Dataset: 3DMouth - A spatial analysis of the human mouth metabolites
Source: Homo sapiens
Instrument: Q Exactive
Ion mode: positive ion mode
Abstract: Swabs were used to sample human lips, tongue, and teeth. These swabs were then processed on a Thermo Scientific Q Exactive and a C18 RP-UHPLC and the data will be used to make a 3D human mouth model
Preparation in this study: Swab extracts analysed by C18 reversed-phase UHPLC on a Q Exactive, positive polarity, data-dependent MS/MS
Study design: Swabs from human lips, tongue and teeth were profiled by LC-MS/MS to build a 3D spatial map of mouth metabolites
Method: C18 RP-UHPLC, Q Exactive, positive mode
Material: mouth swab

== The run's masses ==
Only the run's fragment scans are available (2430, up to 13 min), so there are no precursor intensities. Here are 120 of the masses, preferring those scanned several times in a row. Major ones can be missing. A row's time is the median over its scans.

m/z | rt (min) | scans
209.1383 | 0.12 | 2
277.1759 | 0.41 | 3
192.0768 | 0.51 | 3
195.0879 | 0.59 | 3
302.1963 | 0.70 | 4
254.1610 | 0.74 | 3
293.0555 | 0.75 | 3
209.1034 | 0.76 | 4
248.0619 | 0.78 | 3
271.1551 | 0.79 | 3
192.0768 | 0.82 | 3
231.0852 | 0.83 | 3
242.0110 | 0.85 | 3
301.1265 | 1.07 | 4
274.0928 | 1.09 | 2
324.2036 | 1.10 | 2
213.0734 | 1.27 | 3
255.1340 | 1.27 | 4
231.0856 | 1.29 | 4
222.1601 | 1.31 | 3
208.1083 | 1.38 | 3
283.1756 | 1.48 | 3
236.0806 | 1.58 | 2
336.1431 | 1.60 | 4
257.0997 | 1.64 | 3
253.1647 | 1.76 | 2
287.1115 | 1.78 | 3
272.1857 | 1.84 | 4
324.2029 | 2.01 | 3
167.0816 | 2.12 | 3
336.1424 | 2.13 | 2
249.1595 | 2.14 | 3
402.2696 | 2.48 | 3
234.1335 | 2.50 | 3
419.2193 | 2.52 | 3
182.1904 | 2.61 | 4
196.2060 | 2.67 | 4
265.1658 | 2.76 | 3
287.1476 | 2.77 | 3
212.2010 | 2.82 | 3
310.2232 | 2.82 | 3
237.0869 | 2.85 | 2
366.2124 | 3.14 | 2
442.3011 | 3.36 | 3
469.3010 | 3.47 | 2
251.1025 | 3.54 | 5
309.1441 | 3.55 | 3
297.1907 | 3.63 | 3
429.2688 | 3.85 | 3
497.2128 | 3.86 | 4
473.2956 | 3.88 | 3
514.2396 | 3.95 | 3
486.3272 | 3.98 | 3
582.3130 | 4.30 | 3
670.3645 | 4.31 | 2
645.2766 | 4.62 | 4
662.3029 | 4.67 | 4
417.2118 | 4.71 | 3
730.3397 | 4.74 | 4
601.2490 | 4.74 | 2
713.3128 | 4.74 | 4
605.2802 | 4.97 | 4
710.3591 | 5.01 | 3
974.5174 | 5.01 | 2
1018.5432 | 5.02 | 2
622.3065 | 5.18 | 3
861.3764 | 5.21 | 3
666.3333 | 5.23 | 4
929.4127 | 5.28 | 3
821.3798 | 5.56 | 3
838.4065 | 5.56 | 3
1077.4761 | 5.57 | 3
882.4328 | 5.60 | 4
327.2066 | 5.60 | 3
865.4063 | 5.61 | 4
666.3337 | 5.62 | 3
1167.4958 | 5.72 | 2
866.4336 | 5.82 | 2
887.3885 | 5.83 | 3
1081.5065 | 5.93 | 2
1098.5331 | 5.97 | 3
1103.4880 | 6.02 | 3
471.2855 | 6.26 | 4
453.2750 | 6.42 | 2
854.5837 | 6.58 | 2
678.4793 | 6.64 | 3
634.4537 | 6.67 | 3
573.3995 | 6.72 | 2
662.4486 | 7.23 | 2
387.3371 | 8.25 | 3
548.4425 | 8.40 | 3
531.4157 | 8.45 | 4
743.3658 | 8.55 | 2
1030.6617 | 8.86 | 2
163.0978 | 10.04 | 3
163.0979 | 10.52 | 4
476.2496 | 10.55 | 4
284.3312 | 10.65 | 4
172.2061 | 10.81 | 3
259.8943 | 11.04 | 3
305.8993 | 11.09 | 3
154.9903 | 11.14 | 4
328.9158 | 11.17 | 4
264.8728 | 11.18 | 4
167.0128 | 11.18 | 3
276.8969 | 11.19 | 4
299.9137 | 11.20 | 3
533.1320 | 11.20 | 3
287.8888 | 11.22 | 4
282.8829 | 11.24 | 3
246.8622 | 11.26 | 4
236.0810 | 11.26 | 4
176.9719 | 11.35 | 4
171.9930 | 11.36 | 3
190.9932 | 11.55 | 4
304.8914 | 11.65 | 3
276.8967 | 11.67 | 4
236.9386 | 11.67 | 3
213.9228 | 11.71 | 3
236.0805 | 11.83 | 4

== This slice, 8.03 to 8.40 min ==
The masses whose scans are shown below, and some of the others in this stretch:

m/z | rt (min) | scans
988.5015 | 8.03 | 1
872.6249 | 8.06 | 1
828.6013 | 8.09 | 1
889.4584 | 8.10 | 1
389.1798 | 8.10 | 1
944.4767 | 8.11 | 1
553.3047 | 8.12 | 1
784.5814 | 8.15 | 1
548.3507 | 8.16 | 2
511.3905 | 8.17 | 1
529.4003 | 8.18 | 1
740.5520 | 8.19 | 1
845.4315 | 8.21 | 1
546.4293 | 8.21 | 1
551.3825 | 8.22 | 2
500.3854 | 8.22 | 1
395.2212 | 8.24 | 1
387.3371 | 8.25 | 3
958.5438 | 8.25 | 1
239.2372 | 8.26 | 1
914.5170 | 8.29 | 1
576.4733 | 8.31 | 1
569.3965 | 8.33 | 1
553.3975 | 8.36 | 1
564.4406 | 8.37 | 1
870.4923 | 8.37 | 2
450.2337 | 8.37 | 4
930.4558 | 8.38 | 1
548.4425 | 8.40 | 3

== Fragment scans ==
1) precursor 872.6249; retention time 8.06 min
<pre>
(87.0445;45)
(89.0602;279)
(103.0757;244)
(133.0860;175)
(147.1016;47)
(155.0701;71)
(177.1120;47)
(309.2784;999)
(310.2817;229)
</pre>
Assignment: C44H90NO15+; most likely C44H86O15 as [M+NH4]+. No structure assigned.
Peaks: 309.2784: C20H37O2+; 177.1120: C8H17O4+; 147.1016: C7H15O3+; 103.0757: C5H11O2+; 89.0602: C4H9O2+; 87.0445: C4H7O2+
Chance of each structure for C44H86O15 [M+NH4]+: CCCCCCCCC=CCCCCCCCC(=O)OCCOCCOCCOCCOCCOCCOCCOCCOCCOCCOCCOCCOCCO (in silico) 0.21; something else 0.79

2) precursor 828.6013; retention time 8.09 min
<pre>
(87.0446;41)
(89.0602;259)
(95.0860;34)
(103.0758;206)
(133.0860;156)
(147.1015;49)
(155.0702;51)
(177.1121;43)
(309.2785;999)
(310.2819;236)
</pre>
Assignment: Tentatively CCCCCCCCC=CCCCCCCCC(=O)OCCOCCOCCOCCOCCOCCOCCOCCOCCOCCOCCOCCO or a related isomer (C42H82O14, [M+NH4]+).
Peaks: 309.2785: C20H37O2+; 177.1121: C8H17O4+; 147.1015: C7H15O3+; 103.0758: C5H11O2+; 89.0602: C4H9O2+; 87.0446: C4H7O2+

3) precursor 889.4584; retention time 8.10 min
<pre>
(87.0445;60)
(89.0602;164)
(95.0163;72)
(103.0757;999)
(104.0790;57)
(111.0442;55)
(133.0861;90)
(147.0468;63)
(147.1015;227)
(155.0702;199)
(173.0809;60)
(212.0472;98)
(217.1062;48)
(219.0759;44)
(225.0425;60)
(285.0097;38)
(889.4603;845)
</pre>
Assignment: Small ions: 89.0602 C4H9O2+, 87.0445 C4H7O2+.

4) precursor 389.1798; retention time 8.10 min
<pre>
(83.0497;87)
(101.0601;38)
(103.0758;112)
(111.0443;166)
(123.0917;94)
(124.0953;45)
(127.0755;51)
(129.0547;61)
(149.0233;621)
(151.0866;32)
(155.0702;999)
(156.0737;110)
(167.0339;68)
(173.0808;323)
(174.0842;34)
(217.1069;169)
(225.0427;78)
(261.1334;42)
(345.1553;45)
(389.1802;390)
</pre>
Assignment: [M+H]+ of C18H28O9; best candidate, uncertain: 1,4,7,14,17-pentaoxacyclotricosane-8,13,18,23-tetrone, O=C1CCCCC(=O)OCCOC(=O)CCCCC(=O)OCCOCCO1.
Peaks: 389.1802: precursor; 345.1553: C16H25O8+ loss of C2H4O; 261.1334: C12H21O6+; 217.1069: C10H17O5+; 167.0339: C8H7O4+; 149.0233: C8H5O3+; 129.0547: C6H9O3+; 127.0755: C7H11O2+; 111.0443: C6H7O2+; 103.0758: C5H11O2+; 83.0497: C5H7O+
Chance of each structure for C18H28O9 [M+H]+: 1,4,7,14,17-pentaoxacyclotricosane-8,13,18,23-tetrone, O=C1CCCCC(=O)OCCOC(=O)CCCCC(=O)OCCOCCO1 0.64; something else 0.36

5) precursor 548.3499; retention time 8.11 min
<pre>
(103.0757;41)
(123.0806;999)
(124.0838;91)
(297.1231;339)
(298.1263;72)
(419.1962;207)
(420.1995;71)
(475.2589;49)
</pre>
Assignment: Tentative composition C33H46N3O4+.
Peaks: 475.2589: C29H35N2O4+ loss of C4H11N; 419.1962: C25H27N2O4+; 297.1231: C17H17N2O3+; 123.0806: C8H11O+; 103.0757: C5H11O2+

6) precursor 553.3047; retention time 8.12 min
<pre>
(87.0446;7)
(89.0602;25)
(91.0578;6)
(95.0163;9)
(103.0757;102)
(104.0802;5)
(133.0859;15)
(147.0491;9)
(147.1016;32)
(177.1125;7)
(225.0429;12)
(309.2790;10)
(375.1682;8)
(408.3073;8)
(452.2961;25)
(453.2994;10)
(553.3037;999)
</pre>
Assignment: Small ions: 89.0602 C4H9O2+, 87.0446 C4H7O2+.

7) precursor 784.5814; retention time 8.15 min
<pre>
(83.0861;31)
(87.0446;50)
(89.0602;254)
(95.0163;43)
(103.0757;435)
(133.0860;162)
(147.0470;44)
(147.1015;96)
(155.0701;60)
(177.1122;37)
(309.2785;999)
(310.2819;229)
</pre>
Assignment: C40H82NO13+; most likely C40H78O13 as [M+NH4]+. No structure assigned.
Peaks: 309.2785: C20H37O2+; 147.1015: C7H15O3+; 103.0757: C5H11O2+; 89.0602: C4H9O2+; 87.0446: C4H7O2+
Chance of each structure for C40H78O13 [M+NH4]+: CCCCCCCCC=CCCCCCCCC(=O)OCCOCCOCCOCCOCCOCCOCCOCCOCCOCCOCCO (in silico) 0.11; something else 0.89

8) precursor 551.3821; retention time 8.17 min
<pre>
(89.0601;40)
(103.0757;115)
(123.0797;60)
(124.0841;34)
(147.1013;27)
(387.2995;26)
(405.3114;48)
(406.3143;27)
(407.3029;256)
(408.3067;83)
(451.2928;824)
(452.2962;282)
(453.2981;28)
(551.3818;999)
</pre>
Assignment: Tentative composition C32H52N2NaO4+. Another ion of the same compound would help confirm this.
Peaks: 551.3818: precursor; 451.2928: C26H40N2NaO3+; 103.0757: C5H11O2+

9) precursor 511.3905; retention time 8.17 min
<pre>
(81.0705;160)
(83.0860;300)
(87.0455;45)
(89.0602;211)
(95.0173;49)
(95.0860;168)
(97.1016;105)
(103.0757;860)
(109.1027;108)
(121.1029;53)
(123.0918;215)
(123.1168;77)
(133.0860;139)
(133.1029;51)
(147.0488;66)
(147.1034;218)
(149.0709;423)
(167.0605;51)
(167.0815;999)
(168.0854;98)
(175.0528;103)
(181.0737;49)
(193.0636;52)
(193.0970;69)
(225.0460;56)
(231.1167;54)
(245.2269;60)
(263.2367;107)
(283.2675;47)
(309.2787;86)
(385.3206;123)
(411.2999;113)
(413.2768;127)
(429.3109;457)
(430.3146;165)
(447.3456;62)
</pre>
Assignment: Tentative composition C32H51N2O3+. Another ion of the same compound would help confirm this.
Peaks: 429.3109: C26H41N2O3+ loss of C6H10; 413.2768: C25H37N2O3+ loss of C7H14; 411.2999: C26H39N2O2+; 385.3206: C25H41N2O+; 309.2787: C20H37O2+; 245.2269: C18H29+; 231.1167: C18H15+; 193.0970: C10H13N2O2+; 167.0815: C8H11N2O2+; 167.0605: C11H7N2+; 149.0709: C8H9N2O+; 147.1034: C7H15O3+; 123.1168: C9H15+; 123.0918: C7H11N2+; 121.1029: C9H13+; 109.1027: C8H13+; 103.0757: C5H11O2+; 97.1016: C7H13+; 95.0860: C7H11+; 87.0455: C4H7O2+; 83.0860: C6H11+; 81.0705: C6H9+

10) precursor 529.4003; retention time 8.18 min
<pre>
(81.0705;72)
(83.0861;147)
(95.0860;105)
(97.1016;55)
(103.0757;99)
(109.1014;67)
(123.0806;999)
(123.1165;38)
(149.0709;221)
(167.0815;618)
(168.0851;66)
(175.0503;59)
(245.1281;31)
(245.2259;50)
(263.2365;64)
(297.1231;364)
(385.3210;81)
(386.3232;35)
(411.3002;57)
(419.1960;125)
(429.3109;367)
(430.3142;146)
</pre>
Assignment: Tentative composition C32H53N2O4+.
Peaks: 429.3109: C26H41N2O3+; 411.3002: C26H39N2O2+; 385.3210: C25H41N2O+; 175.0503: C9H7N2O2+; 167.0815: C8H11N2O2+; 149.0709: C8H9N2O+; 123.0806: C8H11O+; 109.1014: C8H13+; 103.0757: C5H11O2+; 97.1016: C7H13+; 95.0860: C7H11+; 83.0861: C6H11+; 81.0705: C6H9+

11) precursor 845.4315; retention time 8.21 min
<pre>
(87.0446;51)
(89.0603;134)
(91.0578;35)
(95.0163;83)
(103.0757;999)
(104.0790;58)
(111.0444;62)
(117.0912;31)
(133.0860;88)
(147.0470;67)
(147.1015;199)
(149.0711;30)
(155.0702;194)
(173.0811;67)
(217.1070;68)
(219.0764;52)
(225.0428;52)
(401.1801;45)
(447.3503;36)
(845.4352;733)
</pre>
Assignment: Small ions: 89.0603 C4H9O2+, 87.0446 C4H7O2+.

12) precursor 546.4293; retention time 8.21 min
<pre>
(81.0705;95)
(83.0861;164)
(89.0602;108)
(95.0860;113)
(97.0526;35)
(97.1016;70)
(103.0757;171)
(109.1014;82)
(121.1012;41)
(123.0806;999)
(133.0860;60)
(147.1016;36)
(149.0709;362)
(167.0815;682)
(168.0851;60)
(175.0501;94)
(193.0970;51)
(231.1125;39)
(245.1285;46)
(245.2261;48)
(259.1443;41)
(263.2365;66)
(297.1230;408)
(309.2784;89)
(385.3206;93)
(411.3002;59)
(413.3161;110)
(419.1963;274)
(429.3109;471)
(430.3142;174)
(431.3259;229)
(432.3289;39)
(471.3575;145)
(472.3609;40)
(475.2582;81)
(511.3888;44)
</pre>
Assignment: Tentative composition C32H56N3O4+.
Peaks: 511.3888: C32H51N2O3+ loss of H2O + NH3; 471.3575: C29H47N2O3+ loss of C3H9NO; 431.3259: C26H43N2O3+; 429.3109: C26H41N2O3+; 413.3161: C26H41N2O2+; 385.3206: C25H41N2O+; 309.2784: C20H37O2+; 259.1443: C15H19N2O2+; 245.2261: C18H29+; 245.1285: C14H17N2O2+; 193.0970: C10H13N2O2+; 175.0501: C9H7N2O2+; 167.0815: C8H11N2O2+; 149.0709: C8H9N2O+; 123.0806: C8H11O+; 121.1012: C9H13+; 109.1014: C8H13+; 103.0757: C5H11O2+; 97.1016: C7H13+; 95.0860: C7H11+; 83.0861: C6H11+; 81.0705: C6H9+

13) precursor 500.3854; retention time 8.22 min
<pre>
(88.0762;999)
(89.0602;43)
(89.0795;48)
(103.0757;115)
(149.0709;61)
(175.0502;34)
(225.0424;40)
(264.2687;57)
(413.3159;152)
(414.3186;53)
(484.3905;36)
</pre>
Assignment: Small ions: 88.0762 C4H10NO+. Tentative formulas, best first: C30H50N3O3+, score 0.11.

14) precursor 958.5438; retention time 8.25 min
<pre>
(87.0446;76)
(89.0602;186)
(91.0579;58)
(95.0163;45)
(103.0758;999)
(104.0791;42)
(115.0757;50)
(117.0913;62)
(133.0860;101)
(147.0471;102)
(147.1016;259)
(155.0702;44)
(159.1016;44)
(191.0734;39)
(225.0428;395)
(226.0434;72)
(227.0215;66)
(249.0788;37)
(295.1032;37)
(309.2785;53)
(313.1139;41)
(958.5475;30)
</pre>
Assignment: Small ions: 89.0602 C4H9O2+, 87.0446 C4H7O2+.

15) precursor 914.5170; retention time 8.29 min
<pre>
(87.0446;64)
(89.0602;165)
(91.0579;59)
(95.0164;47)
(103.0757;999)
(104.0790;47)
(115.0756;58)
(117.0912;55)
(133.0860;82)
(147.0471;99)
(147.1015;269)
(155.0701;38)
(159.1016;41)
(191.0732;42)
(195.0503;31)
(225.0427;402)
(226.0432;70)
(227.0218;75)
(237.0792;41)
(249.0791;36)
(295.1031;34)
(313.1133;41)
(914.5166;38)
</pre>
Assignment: Small ions: 89.0602 C4H9O2+, 87.0446 C4H7O2+.

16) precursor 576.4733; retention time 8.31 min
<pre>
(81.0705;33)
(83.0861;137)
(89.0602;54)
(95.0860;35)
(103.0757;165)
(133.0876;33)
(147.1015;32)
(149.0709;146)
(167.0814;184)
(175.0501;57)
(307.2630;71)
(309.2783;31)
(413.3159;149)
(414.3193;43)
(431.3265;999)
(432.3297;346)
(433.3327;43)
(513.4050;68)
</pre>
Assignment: Small ions: 89.0602 C4H9O2+, 83.0861 C6H11+.

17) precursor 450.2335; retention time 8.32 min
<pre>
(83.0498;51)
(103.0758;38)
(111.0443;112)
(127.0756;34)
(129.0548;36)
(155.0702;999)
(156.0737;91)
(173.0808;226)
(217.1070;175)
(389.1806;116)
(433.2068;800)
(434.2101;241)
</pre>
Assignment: Likely 1,4,7,14,17,20-hexaoxacyclohexacosane-8,13,21,26-tetrone, O=C1CCCCC(=O)OCCOCCOC(=O)CCCCC(=O)OCCOCCO1 (C20H32O10, [M+NH4]+).
Peaks: 433.2068: C20H33O10+ loss of NH3; 389.1806: C18H29O9+ loss of C2H7NO; 217.1070: C10H17O5+; 111.0443: C6H7O2+; 83.0498: C5H7O+
Chance of each structure for C20H32O10 [M+NH4]+: 1,4,7,14,17,20-hexaoxacyclohexacosane-8,13,21,26-tetrone, O=C1CCCCC(=O)OCCOCCOC(=O)CCCCC(=O)OCCOCCO1 0.74; something else 0.26

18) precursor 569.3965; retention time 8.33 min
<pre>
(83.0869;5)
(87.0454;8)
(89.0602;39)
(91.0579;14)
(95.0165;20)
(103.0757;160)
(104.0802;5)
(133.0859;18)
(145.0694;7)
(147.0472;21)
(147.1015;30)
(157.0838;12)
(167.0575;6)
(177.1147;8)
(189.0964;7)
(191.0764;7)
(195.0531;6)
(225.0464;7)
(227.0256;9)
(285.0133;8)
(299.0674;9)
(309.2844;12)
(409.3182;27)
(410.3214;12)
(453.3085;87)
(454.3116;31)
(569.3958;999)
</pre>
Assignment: Tentative composition C32H54N2NaO5+. Another ion of the same compound would help confirm this.
Peaks: 569.3958: precursor; 453.3085: C26H42N2NaO3+; 157.0838: C6H14NaO3+; 147.1015: C7H15O3+; 103.0757: C5H11O2+; 87.0454: C4H7O2+

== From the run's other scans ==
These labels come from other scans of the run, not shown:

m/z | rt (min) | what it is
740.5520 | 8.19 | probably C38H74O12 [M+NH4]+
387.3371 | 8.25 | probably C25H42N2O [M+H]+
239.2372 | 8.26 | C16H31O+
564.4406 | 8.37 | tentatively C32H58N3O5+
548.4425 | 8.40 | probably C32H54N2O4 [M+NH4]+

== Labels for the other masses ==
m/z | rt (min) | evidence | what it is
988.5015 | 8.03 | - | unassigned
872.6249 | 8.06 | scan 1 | probably C44H86O15 [M+NH4]+
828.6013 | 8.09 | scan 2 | tentatively CCCCCCCCC=CCCCCCCCC(=O)OCCOCCOCCOCCOCCOCCOCCOCCOCCOCCOCCOCCO or an isomer, C42H82O14 [M+NH4]+, usually a lab contaminant
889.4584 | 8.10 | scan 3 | unassigned
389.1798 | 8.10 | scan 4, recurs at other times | tentatively 1,4,7,14,17-pentaoxacyclotricosane-8,13,18,23-tetrone, C18H28O9 [M+H]+, usually a lab contaminant (perhaps background, or a peak's tail)
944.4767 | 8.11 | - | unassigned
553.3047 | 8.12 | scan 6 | unassigned
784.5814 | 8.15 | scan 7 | probably C40H78O13 [M+NH4]+
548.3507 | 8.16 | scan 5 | tentatively C33H46N3O4+
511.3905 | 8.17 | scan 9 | tentatively C32H51N2O3+
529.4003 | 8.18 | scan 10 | tentatively C32H53N2O4+
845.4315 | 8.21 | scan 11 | unassigned
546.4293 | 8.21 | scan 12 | tentatively C32H56N3O4+
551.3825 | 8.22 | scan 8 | tentatively C32H52N2NaO4+
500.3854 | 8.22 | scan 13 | unassigned
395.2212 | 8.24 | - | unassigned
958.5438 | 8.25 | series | likely a PEG-type polymer or detergent, in a series with steps of C2H4O
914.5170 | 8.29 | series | likely a PEG-type polymer or detergent, in a series with steps of C2H4O
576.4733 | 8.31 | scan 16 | unassigned
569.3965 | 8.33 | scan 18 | tentatively C32H54N2NaO5+
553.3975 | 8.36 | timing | probably [M+Na]+ of the molecule that gives 548.4425 (C32H54N2O4)
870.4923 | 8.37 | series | likely a PEG-type polymer or detergent, in a series with steps of C2H4O
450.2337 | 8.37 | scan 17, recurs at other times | likely 1,4,7,14,17,20-hexaoxacyclohexacosane-8,13,21,26-tetrone, C20H32O10 [M+NH4]+, usually a lab contaminant (perhaps background, or a peak's tail)
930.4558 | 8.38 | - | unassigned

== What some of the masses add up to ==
- At 8.40 min, 2 masses probably come from one molecule, C32H54N2O4: 548.4425 [M+NH4]+ and 553.3975 [M+Na]+.